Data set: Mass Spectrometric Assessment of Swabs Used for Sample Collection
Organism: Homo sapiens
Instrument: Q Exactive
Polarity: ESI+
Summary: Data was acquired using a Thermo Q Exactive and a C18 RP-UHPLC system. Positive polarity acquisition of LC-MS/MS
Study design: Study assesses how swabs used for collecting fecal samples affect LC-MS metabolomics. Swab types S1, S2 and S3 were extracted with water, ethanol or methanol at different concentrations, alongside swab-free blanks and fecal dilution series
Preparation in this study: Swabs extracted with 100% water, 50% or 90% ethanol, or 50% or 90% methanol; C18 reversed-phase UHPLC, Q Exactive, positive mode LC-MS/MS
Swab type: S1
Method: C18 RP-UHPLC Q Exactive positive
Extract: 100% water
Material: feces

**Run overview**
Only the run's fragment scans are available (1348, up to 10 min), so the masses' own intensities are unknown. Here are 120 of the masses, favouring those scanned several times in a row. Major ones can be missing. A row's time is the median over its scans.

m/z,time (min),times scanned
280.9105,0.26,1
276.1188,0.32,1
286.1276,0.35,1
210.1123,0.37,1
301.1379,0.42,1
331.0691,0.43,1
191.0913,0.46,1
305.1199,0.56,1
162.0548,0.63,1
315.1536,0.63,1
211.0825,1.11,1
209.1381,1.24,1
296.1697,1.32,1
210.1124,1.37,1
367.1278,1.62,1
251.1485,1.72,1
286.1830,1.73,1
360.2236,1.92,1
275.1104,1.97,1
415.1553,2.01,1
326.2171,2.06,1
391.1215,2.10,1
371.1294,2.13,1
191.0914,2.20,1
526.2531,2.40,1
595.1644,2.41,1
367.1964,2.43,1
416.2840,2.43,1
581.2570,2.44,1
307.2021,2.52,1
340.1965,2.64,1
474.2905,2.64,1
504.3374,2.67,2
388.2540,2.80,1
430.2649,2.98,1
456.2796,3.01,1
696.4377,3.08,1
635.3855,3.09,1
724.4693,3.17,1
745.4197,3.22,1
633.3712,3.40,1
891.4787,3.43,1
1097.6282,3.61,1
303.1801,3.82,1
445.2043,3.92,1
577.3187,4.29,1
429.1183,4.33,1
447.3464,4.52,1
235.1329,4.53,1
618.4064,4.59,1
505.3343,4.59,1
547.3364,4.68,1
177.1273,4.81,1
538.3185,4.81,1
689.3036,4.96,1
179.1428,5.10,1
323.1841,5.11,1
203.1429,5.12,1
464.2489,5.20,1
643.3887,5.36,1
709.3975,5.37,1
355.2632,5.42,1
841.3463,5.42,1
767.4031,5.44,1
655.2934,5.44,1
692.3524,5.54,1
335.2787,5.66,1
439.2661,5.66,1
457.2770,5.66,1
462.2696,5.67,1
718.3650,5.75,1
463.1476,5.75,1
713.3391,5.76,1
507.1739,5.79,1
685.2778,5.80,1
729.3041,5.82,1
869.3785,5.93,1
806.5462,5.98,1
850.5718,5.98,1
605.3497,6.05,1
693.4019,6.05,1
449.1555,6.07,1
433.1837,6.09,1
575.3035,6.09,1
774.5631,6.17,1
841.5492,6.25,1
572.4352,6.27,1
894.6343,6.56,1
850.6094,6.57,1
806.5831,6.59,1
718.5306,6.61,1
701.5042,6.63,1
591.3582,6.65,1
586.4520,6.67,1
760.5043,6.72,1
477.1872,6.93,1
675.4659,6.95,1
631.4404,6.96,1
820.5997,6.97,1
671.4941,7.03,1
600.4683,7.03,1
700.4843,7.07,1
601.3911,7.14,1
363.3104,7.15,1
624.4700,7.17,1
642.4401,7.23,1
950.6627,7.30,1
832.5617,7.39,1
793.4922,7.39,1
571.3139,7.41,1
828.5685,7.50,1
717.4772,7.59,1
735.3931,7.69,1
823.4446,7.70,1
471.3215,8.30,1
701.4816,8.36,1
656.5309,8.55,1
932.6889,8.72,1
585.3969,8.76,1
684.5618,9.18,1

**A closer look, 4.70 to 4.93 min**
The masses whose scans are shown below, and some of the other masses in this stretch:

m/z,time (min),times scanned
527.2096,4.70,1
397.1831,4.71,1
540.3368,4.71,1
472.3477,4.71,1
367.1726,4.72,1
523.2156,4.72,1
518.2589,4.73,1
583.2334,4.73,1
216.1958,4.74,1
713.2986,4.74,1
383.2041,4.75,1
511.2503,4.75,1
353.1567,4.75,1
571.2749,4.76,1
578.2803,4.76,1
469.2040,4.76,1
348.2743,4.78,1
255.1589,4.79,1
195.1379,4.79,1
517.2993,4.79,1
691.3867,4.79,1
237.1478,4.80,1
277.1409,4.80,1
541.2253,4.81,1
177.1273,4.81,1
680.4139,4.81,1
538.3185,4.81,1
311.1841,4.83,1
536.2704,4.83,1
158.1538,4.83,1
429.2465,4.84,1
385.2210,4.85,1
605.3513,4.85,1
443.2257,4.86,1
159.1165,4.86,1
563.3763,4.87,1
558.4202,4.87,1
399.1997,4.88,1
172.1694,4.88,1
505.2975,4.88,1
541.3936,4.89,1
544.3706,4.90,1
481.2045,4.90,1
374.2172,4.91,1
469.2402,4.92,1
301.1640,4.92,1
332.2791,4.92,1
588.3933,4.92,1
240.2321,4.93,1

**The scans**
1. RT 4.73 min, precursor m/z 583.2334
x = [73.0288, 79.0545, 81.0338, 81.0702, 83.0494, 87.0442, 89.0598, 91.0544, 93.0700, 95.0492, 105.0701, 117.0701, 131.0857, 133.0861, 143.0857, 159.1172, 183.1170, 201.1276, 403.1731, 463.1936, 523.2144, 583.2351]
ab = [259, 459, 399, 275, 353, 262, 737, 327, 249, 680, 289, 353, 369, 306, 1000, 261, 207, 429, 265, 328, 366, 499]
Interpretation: Best ion formula, uncertain: C26H40NaO13+. This scan alone may not settle the call.
Annotated peaks: 73.0288: C3H5O2+ | 79.0545: C6H7+ | 81.0338: C5H5O+ | 81.0702: C6H9+ | 83.0494: C5H7O+ | 87.0442: C4H7O2+ | 89.0598: C4H9O2+ | 91.0544: C7H7+ | 93.0700: C7H9+ | 95.0492: C6H7O+ | 105.0701: C8H9+ | 117.0701: C9H9+ | 131.0857: C10H11+ | 143.0857: C11H11+ | 159.1172: C12H15+ | 183.1170: C14H15+ | 201.1276: C14H17O+ | 403.1731: C20H28NaO7+ | 463.1936: C22H32NaO9+ | 523.2144: C24H36NaO11+ | 583.2351: C26H40NaO13+ precursor

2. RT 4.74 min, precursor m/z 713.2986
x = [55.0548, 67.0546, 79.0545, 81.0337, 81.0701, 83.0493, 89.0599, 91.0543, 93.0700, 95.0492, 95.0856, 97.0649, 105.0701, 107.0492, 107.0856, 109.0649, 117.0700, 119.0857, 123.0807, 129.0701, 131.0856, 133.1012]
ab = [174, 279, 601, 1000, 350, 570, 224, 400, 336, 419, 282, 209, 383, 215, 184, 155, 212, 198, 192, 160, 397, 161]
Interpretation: Small ions: 131.0856 C10H11+, 129.0701 C10H9+, 123.0807 C8H11O+, 119.0857 C9H11+, 117.0700 C9H9+, 109.0649 C7H9O+, 107.0856 C8H11+, 107.0492 C7H7O+, 105.0701 C8H9+, 97.0649 C6H9O+, 95.0856 C7H11+, 95.0492 C6H7O+, 93.0700 C7H9+, 91.0543 C7H7+, 89.0599 C4H9O2+, 83.0493 C5H7O+, 81.0701 C6H9+, 81.0337 C5H5O+, 79.0545 C6H7+, 67.0546 C5H7+, 55.0548 C4H7+. Commonly read as 91.0543 (benzyl or tropylium), 89.0599 (polyethylene glycol unit), though other structures fit. Tentative formulas, best first: C29H49N2O18+, score 0.33. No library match.

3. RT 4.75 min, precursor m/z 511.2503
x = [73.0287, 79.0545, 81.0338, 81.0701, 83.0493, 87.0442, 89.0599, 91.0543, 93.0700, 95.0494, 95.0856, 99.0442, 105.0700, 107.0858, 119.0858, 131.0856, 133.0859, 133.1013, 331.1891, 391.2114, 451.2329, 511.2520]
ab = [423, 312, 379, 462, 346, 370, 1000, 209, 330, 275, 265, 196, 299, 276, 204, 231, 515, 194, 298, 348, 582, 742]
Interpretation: Best ion formula, uncertain: C22H35N6O8+. This spectrum alone may not be enough to confirm it.
Annotated peaks: 73.0287: C3H5O2+ | 79.0545: C6H7+ | 81.0338: C5H5O+ | 81.0701: C6H9+ | 83.0493: C5H7O+ | 87.0442: C4H7O2+ | 89.0599: C4H9O2+ | 91.0543: C7H7+ | 93.0700: C7H9+ | 95.0494: C6H7O+ | 95.0856: C7H11+ | 99.0442: C5H7O2+ | 105.0700: C8H9+ | 107.0858: C8H11+ | 119.0858: C9H11+ | 131.0856: C10H11+ | 391.2114: C20H29N3O5+• | 511.2520: C22H35N6O8+ precursor

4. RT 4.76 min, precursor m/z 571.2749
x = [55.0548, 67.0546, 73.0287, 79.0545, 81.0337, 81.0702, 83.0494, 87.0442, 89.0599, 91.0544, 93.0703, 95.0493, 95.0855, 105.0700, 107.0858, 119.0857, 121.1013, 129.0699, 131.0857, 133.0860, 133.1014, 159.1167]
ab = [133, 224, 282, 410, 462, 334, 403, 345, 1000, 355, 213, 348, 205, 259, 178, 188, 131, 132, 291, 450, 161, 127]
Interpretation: Best formula C28H42O12 as [M+H]+; not identified further.
Annotated peaks: 55.0548: C4H7+ | 67.0546: C5H7+ | 73.0287: C3H5O2+ | 79.0545: C6H7+ | 81.0337: C5H5O+ | 81.0702: C6H9+ | 83.0494: C5H7O+ | 87.0442: C4H7O2+ | 89.0599: C4H9O2+ | 91.0544: C7H7+ | 93.0703: C7H9+ | 95.0493: C6H7O+ | 95.0855: C7H11+ | 105.0700: C8H9+ | 107.0858: C8H11+ | 119.0857: C9H11+ | 121.1013: C9H13+ | 129.0699: C10H9+ | 131.0857: C10H11+ | 159.1167: C12H15+

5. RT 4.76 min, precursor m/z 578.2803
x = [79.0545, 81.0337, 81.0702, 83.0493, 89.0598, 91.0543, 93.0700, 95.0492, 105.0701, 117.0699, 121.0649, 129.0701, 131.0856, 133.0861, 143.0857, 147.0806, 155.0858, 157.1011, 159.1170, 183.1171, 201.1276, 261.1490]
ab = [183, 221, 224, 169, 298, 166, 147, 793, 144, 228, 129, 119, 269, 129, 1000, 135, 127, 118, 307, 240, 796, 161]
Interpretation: Ion C26H44NO13+, likely [M+NH4]+ of C26H40O13; structure open.
Annotated peaks: 79.0545: C6H7+ | 81.0337: C5H5O+ | 81.0702: C6H9+ | 83.0493: C5H7O+ | 89.0598: C4H9O2+ | 91.0543: C7H7+ | 93.0700: C7H9+ | 95.0492: C6H7O+ | 105.0701: C8H9+ | 117.0699: C9H9+ | 121.0649: C8H9O+ | 129.0701: C10H9+ | 131.0856: C10H11+ | 143.0857: C11H11+ | 147.0806: C10H11O+ | 155.0858: C12H11+ | 157.1011: C12H13+ | 159.1170: C12H15+ | 183.1171: C14H15+ | 201.1276: C14H17O+ | 261.1490: C16H21O3+

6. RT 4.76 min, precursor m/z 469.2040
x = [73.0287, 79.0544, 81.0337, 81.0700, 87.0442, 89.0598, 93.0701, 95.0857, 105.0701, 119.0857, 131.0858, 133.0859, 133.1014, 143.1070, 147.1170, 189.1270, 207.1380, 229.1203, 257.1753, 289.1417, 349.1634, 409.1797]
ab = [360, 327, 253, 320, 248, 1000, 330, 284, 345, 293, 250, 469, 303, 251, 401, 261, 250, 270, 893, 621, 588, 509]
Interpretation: Neutral losses: C6H12O6 to 289.1417. Small ions: 147.1170 C11H15+, 143.1070 C8H15O2+, 131.0858 C10H11+, 119.0857 C9H11+, 105.0701 C8H9+, 95.0857 C7H11+, 93.0701 C7H9+, 89.0598 C4H9O2+, 87.0442 C4H7O2+, 81.0700 C6H9+, 81.0337 C5H5O+, 79.0544 C6H7+, 73.0287 C3H5O2+. Commonly read as 89.0598 (polyethylene glycol unit), though other structures fit. Tentative formulas, best first: C21H34NaO10+, score 0.41. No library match.

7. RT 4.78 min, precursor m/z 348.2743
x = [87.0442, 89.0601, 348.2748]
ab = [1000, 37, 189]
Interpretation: Best ion formula, uncertain: C18H38NO5+.
Annotated peaks: 87.0442: C4H7O2+ | 348.2748: C18H38NO5+ precursor

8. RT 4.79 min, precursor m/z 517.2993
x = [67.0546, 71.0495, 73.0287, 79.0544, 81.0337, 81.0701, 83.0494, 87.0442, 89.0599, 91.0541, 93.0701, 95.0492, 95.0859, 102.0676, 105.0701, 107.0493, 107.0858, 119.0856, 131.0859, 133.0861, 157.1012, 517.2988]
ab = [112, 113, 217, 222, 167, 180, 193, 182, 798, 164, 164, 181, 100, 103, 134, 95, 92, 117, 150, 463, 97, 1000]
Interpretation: Small ions: 157.1012 C12H13+, 131.0859 C10H11+, 119.0856 C9H11+, 107.0858 C8H11+, 107.0493 C7H7O+, 105.0701 C8H9+, 95.0859 C7H11+, 95.0492 C6H7O+, 93.0701 C7H9+, 91.0541 C7H7+, 89.0599 C4H9O2+, 87.0442 C4H7O2+, 83.0494 C5H7O+, 81.0701 C6H9+, 81.0337 C5H5O+, 79.0544 C6H7+, 73.0287 C3H5O2+, 71.0495 C4H7O+, 67.0546 C5H7+. Commonly read as 91.0541 (benzyl or tropylium), 89.0599 (polyethylene glycol unit), though other structures fit. Tentative formulas, best first: C26H45O10+, score 0.31. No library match.

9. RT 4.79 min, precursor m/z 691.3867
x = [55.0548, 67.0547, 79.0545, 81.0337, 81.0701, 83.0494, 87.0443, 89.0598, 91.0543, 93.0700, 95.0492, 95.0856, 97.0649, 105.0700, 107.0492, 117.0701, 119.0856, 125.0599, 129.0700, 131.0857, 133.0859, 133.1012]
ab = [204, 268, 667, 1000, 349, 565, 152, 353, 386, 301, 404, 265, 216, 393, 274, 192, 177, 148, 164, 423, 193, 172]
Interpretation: Small ions: 131.0857 C10H11+, 129.0700 C10H9+, 125.0599 C7H9O2+, 119.0856 C9H11+, 117.0701 C9H9+, 107.0492 C7H7O+, 105.0700 C8H9+, 97.0649 C6H9O+, 95.0856 C7H11+, 95.0492 C6H7O+, 93.0700 C7H9+, 91.0543 C7H7+, 89.0598 C4H9O2+, 87.0443 C4H7O2+, 83.0494 C5H7O+, 81.0701 C6H9+, 81.0337 C5H5O+, 79.0545 C6H7+, 67.0547 C5H7+. Commonly read as 91.0543 (benzyl or tropylium), 89.0598 (polyethylene glycol unit), though other structures fit. Tentative formulas, best first: C32H60NaO14+, score 0.31. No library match.

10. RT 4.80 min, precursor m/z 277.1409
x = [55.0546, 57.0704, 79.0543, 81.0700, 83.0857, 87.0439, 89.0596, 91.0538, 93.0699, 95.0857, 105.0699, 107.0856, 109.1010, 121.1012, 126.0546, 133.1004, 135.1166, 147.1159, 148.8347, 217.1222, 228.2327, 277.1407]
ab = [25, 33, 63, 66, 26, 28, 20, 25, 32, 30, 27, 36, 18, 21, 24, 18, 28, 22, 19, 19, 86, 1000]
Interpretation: Ion C14H22NaO4+, likely [M+Na]+ of C14H22O4; structure open. This scan alone may not settle the call.
Annotated peaks: 55.0546: C4H7+ | 57.0704: C4H9+ | 79.0543: C6H7+ | 81.0700: C6H9+ | 83.0857: C6H11+ | 87.0439: C4H7O2+ | 91.0538: C7H7+ | 93.0699: C7H9+ | 95.0857: C7H11+ | 105.0699: C8H9+ | 107.0856: C8H11+ | 109.1010: C8H13+ | 121.1012: C9H13+ | 135.1166: C10H15+ | 217.1222: C14H17O2+ | 277.1407: C14H22NaO4+ precursor

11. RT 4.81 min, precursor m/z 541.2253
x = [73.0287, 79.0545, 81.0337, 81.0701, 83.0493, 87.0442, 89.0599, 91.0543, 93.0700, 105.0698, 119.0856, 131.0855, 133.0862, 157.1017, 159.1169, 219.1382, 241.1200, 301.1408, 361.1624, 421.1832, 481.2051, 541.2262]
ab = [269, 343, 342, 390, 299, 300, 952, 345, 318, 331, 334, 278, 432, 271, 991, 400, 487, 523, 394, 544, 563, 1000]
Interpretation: Best ion formula, uncertain: C24H38NaO12+.
Annotated peaks: 73.0287: C3H5O2+ | 79.0545: C6H7+ | 81.0337: C5H5O+ | 81.0701: C6H9+ | 83.0493: C5H7O+ | 87.0442: C4H7O2+ | 89.0599: C4H9O2+ | 91.0543: C7H7+ | 93.0700: C7H9+ | 105.0698: C8H9+ | 119.0856: C9H11+ | 131.0855: C10H11+ | 157.1017: C12H13+ | 159.1169: C12H15+ | 219.1382: C14H19O2+ | 241.1200: C14H18NaO2+ | 301.1408: C16H22NaO4+ | 361.1624: C18H26NaO6+ | 421.1832: C20H30NaO8+ | 481.2051: C22H34NaO10+ | 541.2262: C24H38NaO12+ precursor

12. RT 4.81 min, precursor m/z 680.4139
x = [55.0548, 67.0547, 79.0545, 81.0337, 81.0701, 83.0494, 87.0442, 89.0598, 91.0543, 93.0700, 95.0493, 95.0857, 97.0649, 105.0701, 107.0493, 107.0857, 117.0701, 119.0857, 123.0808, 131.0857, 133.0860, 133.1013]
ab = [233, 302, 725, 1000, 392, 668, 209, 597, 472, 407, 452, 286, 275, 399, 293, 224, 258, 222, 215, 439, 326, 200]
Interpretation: Small ions: 131.0857 C10H11+, 123.0808 C8H11O+, 119.0857 C9H11+, 117.0701 C9H9+, 107.0857 C8H11+, 107.0493 C7H7O+, 105.0701 C8H9+, 97.0649 C6H9O+, 95.0857 C7H11+, 95.0493 C6H7O+, 93.0700 C7H9+, 91.0543 C7H7+, 89.0598 C4H9O2+, 87.0442 C4H7O2+, 83.0494 C5H7O+, 81.0701 C6H9+, 81.0337 C5H5O+, 79.0545 C6H7+, 67.0547 C5H7+. Commonly read as 91.0543 (benzyl or tropylium), 89.0598 (polyethylene glycol unit), though other structures fit. Tentative formulas, best first: C33H63NO11P+, score 0.46. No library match.

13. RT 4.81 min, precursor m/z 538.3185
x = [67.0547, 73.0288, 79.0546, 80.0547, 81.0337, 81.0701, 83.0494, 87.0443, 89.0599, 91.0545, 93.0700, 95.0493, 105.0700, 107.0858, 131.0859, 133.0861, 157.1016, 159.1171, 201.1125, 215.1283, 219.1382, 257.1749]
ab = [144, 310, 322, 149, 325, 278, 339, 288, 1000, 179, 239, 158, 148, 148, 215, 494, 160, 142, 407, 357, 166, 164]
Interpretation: Small ions: 159.1171 C12H15+, 157.1016 C12H13+, 131.0859 C10H11+, 107.0858 C8H11+, 105.0700 C8H9+, 95.0493 C6H7O+, 93.0700 C7H9+, 91.0545 C7H7+, 89.0599 C4H9O2+, 87.0443 C4H7O2+, 83.0494 C5H7O+, 81.0701 C6H9+, 81.0337 C5H5O+, 79.0546 C6H7+, 73.0288 C3H5O2+, 67.0547 C5H7+. Commonly read as 91.0545 (benzyl or tropylium), 89.0599 (polyethylene glycol unit), though other structures fit. Tentative formulas, best first: C29H48NO6S+, score 0.48. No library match.

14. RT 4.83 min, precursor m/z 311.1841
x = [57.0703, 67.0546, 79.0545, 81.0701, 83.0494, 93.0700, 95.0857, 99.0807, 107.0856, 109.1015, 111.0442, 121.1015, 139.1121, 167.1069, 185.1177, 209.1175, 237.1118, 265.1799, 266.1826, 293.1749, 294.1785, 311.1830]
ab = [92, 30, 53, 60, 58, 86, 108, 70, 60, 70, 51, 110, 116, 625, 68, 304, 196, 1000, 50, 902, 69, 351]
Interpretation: Ion C17H27O5+, likely [M+H]+ of C17H26O5; structure open.
Annotated peaks: 57.0703: C4H9+ | 79.0545: C6H7+ | 81.0701: C6H9+ | 83.0494: C5H7O+ | 93.0700: C7H9+ | 95.0857: C7H11+ | 99.0807: C6H11O+ | 107.0856: C8H11+ | 109.1015: C8H13+ | 111.0442: C6H7O2+ | 121.1015: C9H13+ | 139.1121: C9H15O+ | 167.1069: C10H15O2+ | 185.1177: C10H17O3+ | 209.1175: C12H17O3+ | 237.1118: C13H17O4+ | 265.1799: C16H25O3+ | 293.1749: C17H25O4+ | 311.1830: C17H27O5+ precursor

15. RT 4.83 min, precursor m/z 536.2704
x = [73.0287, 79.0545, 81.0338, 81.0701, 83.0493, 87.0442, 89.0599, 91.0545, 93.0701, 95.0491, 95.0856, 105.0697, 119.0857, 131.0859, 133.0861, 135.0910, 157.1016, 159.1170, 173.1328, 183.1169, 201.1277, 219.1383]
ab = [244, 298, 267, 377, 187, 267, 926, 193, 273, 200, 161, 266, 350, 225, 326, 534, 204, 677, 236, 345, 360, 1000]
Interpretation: Ion C24H42NO12+, likely [M+NH4]+ of C24H38O12; structure open.
Annotated peaks: 73.0287: C3H5O2+ | 79.0545: C6H7+ | 81.0338: C5H5O+ | 81.0701: C6H9+ | 83.0493: C5H7O+ | 87.0442: C4H7O2+ | 89.0599: C4H9O2+ | 91.0545: C7H7+ | 93.0701: C7H9+ | 95.0491: C6H7O+ | 95.0856: C7H11+ | 105.0697: C8H9+ | 119.0857: C9H11+ | 131.0859: C10H11+ | 157.1016: C12H13+ | 159.1170: C12H15+ | 173.1328: C13H17+ | 183.1169: C14H15+ | 201.1277: C14H17O+ | 219.1383: C14H19O2+

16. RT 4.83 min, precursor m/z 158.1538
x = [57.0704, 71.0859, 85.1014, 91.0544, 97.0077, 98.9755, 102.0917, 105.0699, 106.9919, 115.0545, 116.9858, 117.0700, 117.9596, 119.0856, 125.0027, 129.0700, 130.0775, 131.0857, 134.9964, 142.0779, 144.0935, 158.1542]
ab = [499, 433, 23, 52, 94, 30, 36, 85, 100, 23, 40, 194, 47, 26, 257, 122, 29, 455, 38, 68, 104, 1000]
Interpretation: The ion is C9H20NO+.

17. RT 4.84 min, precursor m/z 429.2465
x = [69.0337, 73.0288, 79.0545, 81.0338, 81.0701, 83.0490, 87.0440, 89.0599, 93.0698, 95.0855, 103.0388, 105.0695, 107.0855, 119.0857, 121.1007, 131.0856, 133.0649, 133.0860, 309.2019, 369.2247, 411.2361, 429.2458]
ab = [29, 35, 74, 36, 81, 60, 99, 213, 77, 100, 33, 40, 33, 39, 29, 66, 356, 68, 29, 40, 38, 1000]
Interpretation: Neutral losses: H2O to 411.2361. Small ions: 131.0856 C10H11+, 119.0857 C9H11+, 107.0855 C8H11+, 105.0695 C8H9+, 103.0388 C4H7O3+, 95.0855 C7H11+, 93.0698 C7H9+, 89.0599 C4H9O2+, 87.0440 C4H7O2+, 83.0490 C5H7O+, 81.0701 C6H9+, 81.0338 C5H5O+, 79.0545 C6H7+, 73.0288 C3H5O2+, 69.0337 C4H5O+. Commonly read as 89.0599 (polyethylene glycol unit), though other structures fit. No formula scored well. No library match.

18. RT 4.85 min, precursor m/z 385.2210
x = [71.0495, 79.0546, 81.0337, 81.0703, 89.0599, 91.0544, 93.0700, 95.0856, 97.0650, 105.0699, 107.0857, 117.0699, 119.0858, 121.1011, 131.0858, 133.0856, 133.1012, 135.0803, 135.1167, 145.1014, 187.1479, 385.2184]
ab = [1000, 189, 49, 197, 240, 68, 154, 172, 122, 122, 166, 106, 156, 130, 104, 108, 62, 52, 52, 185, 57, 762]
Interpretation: Small ions: 145.1014 C11H13+, 135.1167 C10H15+, 135.0803 C9H11O+, 131.0858 C10H11+, 121.1011 C9H13+, 119.0858 C9H11+, 117.0699 C9H9+, 107.0857 C8H11+, 105.0699 C8H9+, 97.0650 C6H9O+, 95.0856 C7H11+, 93.0700 C7H9+, 91.0544 C7H7+, 89.0599 C4H9O2+, 81.0703 C6H9+, 79.0546 C6H7+, 71.0495 C4H7O+. Commonly read as 89.0599 (polyethylene glycol unit), though other structures fit. Tentative formulas, best first: C20H33O7+, score 0.48. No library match. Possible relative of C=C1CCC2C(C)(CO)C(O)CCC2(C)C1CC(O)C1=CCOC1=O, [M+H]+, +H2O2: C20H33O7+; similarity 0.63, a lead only.

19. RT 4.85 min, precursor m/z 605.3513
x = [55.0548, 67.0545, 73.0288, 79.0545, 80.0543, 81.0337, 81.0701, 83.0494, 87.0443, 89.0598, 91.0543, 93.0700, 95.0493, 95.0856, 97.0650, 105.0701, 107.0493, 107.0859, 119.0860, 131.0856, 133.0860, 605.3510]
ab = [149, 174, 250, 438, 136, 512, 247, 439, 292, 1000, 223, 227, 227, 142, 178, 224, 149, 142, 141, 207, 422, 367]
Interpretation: Small ions: 131.0856 C10H11+, 119.0860 C9H11+, 107.0859 C8H11+, 107.0493 C7H7O+, 105.0701 C8H9+, 97.0650 C6H9O+, 95.0856 C7H11+, 95.0493 C6H7O+, 93.0700 C7H9+, 91.0543 C7H7+, 89.0598 C4H9O2+, 87.0443 C4H7O2+, 83.0494 C5H7O+, 81.0701 C6H9+, 81.0337 C5H5O+, 79.0545 C6H7+, 73.0288 C3H5O2+, 67.0545 C5H7+. Commonly read as 91.0543 (benzyl or tropylium), 89.0598 (polyethylene glycol unit), though other structures fit. Tentative formulas, best first: C30H53O12+, score 0.19. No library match.

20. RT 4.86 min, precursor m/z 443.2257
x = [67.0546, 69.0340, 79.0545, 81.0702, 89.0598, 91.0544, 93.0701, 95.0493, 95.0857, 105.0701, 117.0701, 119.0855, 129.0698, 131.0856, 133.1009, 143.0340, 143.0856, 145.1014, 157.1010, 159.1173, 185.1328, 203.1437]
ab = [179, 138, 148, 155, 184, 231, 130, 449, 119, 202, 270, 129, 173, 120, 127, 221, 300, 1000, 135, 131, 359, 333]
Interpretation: Ion C22H35O9+, likely [M+H]+ of C22H34O9; structure open.
Annotated peaks: 67.0546: C5H7+ | 69.0340: C4H5O+ | 79.0545: C6H7+ | 81.0702: C6H9+ | 89.0598: C4H9O2+ | 91.0544: C7H7+ | 93.0701: C7H9+ | 95.0493: C6H7O+ | 95.0857: C7H11+ | 105.0701: C8H9+ | 117.0701: C9H9+ | 119.0855: C9H11+ | 129.0698: C10H9+ | 131.0856: C10H11+ | 143.0340: C6H7O4+ | 143.0856: C11H11+ | 145.1014: C11H13+ | 157.1010: C12H13+ | 159.1173: C12H15+ | 185.1328: C14H17+ | 203.1437: C14H19O+

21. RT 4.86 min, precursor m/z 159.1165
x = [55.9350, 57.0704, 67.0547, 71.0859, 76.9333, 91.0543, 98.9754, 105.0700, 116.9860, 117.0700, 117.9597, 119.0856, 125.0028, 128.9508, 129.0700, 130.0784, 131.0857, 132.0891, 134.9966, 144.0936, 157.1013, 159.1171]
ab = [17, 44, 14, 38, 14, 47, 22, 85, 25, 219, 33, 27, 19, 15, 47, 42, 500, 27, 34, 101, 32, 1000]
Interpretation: The ion is C12H15+.
Annotated peaks: 57.0704: C4H9+ | 71.0859: C5H11+ | 91.0543: C7H7+ | 105.0700: C8H9+ | 117.0700: C9H9+ | 119.0856: C9H11+ | 129.0700: C10H9+ | 131.0857: C10H11+ | 144.0936: C11H12+• | 159.1171: C12H15+ precursor

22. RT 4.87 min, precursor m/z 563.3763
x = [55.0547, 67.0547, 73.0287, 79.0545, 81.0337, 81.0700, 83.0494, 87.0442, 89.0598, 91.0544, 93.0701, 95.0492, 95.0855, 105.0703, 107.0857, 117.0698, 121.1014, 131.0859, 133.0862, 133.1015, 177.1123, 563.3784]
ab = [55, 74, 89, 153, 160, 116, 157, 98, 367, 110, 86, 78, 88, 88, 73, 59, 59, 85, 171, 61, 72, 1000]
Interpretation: [M+Na]+ of C27H56O10, probably PPG (9), CC(O)COC(C)COC(C)COC(C)COC(C)COC(C)COC(C)COC(C)COC(C)CO. Likely class: Organooxygen compounds. Another ion of the same compound would help confirm this.
Annotated peaks: 55.0547: C4H7+ | 67.0547: C5H7+ | 73.0287: C3H5O2+ | 79.0545: C6H7+ | 81.0337: C5H5O+ | 81.0700: C6H9+ | 83.0494: C5H7O+ | 87.0442: C4H7O2+ | 89.0598: C4H9O2+ (*COC(C)CO) | 91.0544: C7H7+ | 93.0701: C7H9+ | 95.0492: C6H7O+ | 95.0855: C7H11+ | 105.0703: C8H9+ | 107.0857: C8H11+ | 117.0698: C9H9+ | 121.1014: C9H13+ | 131.0859: C10H11+ | 563.3784: C27H56NaO10+ precursor

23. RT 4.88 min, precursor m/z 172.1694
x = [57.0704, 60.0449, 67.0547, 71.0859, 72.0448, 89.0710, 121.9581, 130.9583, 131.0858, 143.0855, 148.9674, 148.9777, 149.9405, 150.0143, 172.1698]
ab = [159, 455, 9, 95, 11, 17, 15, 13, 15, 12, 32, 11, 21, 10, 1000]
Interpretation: Ion C10H22NO+, likely [M+H]+ of C10H21NO; structure open.
Ranked candidates for C10H21NO [M+H]+: N-octylacetamide, CCCCCCCCNC(C)=O, p=0.19 | none of these, p=0.81
Annotated peaks: 57.0704: C4H9+ | 60.0449: C2H6NO+ | 71.0859: C5H11+ | 172.1698: C10H22NO+ precursor

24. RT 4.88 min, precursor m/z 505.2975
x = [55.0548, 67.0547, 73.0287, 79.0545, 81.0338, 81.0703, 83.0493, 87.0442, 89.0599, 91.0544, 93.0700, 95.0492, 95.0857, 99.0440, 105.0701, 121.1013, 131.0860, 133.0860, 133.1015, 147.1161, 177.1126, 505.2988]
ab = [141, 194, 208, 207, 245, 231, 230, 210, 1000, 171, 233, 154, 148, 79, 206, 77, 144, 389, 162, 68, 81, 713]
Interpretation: Ion C23H46NaO10+, likely [M+Na]+ of C23H46O10; structure open. Another ion of the same compound would help confirm this.
Annotated peaks: 55.0548: C4H7+ | 67.0547: C5H7+ | 73.0287: C3H5O2+ | 79.0545: C6H7+ | 81.0338: C5H5O+ | 81.0703: C6H9+ | 83.0493: C5H7O+ | 87.0442: C4H7O2+ | 89.0599: C4H9O2+ | 91.0544: C7H7+ | 93.0700: C7H9+ | 95.0492: C6H7O+ | 95.0857: C7H11+ | 99.0440: C5H7O2+ | 105.0701: C8H9+ | 121.1013: C9H13+ | 131.0860: C10H11+ | 147.1161: C11H15+ | 505.2988: C23H46NaO10+ precursor

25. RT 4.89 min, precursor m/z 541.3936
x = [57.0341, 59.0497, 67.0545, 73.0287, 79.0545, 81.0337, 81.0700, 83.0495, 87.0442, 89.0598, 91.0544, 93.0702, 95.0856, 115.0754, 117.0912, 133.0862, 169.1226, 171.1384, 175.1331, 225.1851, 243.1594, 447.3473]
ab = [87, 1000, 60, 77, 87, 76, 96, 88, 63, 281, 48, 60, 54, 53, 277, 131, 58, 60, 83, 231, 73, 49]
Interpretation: Elutes with scan 22, and the two masses fit one molecule, C27H56O10, as [M+Na]+ there and [M+H]+ here. Likely PPG (9), CC(O)COC(C)COC(C)COC(C)COC(C)COC(C)COC(C)COC(C)COC(C)CO or a close isomer (C27H56O10, [M+H]+). Likely class: Organooxygen compounds.
Ranked candidates for C27H56O10 [M+H]+: PPG (9), CC(O)COC(C)COC(C)COC(C)COC(C)COC(C)COC(C)COC(C)COC(C)CO, p=0.42 | none of these, p=0.58
Annotated peaks: 57.0341: C3H5O+ | 59.0497: C3H7O+ | 67.0545: C5H7+ | 73.0287: C3H5O2+ | 79.0545: C6H7+ | 81.0337: C5H5O+ | 81.0700: C6H9+ | 83.0495: C5H7O+ | 87.0442: C4H7O2+ | 89.0598: C4H9O2+ | 91.0544: C7H7+ | 93.0702: C7H9+ | 95.0856: C7H11+ | 115.0754: C6H11O2+ | 117.0912: C6H13O2+ | 169.1226: C10H17O2+ | 171.1384: C10H19O2+ | 175.1331: C9H19O3+ | 225.1851: C14H25O2+ | 243.1594: C13H23O4+

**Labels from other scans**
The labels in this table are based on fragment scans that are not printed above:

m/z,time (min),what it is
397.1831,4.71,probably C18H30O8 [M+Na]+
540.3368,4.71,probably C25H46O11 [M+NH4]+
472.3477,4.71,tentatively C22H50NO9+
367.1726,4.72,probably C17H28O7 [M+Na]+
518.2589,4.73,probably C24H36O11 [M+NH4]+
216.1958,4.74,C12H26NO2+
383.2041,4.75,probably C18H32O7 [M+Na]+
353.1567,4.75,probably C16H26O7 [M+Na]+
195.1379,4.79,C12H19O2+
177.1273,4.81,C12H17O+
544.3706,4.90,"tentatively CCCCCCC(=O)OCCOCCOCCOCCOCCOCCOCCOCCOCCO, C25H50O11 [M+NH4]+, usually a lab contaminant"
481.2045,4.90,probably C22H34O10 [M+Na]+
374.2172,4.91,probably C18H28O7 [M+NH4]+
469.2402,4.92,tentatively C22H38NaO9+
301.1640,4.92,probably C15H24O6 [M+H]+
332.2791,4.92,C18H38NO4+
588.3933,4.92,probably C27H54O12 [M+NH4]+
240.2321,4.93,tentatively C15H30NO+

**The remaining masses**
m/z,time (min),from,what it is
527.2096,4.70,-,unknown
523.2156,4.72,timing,probably [M+Na]+ of the molecule that gives 518.2589 (C24H36O11)
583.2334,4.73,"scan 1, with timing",probably [M+Na]+ of the molecule that gives 578.2803 (C26H40O13)
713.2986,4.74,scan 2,unknown
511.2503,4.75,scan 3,tentatively C22H35N6O8+
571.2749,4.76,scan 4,probably C28H42O12 [M+H]+
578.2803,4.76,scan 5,probably C26H40O13 [M+NH4]+
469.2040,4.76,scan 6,unknown
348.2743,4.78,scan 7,tentatively C18H38NO5+
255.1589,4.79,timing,probably [M+H]+ of the molecule that gives 277.1409 (C14H22O4)
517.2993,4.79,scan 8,unknown
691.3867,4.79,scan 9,unknown
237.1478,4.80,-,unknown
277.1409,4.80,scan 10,probably C14H22O4 [M+Na]+
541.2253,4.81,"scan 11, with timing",probably [M+Na]+ of the molecule that gives 536.2704 (C24H38O12)
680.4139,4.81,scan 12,unknown
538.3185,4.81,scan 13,unknown
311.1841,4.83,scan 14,probably C17H26O5 [M+H]+
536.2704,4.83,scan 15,probably C24H38O12 [M+NH4]+
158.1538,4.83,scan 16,probably C9H20NO+
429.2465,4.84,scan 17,unknown
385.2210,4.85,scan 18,unknown
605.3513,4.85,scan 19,unknown
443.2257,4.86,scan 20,probably C22H34O9 [M+H]+
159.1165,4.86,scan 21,C12H15+
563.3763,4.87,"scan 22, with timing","probably [M+Na]+ of the molecule that gives 541.3936 (likely PPG (9) or an isomer), usually a lab contaminant"
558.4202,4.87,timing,"probably [M+NH4]+ of the molecule that gives 541.3936 (likely PPG (9) or an isomer), usually a lab contaminant"
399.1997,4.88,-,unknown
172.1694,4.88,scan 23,probably C10H21NO [M+H]+
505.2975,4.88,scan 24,probably C23H46O10 [M+Na]+
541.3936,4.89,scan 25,"likely PPG (9) or an isomer, C27H56O10 [M+H]+, usually a lab contaminant"

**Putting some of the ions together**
- At 4.73 min, 2 masses probably come from one molecule, C24H36O11: 518.2589 [M+NH4]+ and 523.2156 [M+Na]+.
- At 4.76 min, 2 masses probably come from one molecule, C26H40O13: 578.2803 [M+NH4]+ and 583.2334 [M+Na]+.
- At 4.80 min, 2 masses probably come from one molecule, C14H22O4: 277.1409 [M+Na]+ and 255.1589 [M+H]+.
- At 4.83 min, 2 masses probably come from one molecule, C24H38O12: 536.2704 [M+NH4]+ and 541.2253 [M+Na]+.
- At 4.89 min, 3 masses probably come from one molecule, likely PPG (9) or an isomer (C27H56O10), usually a lab contaminant: 541.3936 [M+H]+, 563.3763 [M+Na]+ and 558.4202 [M+NH4]+.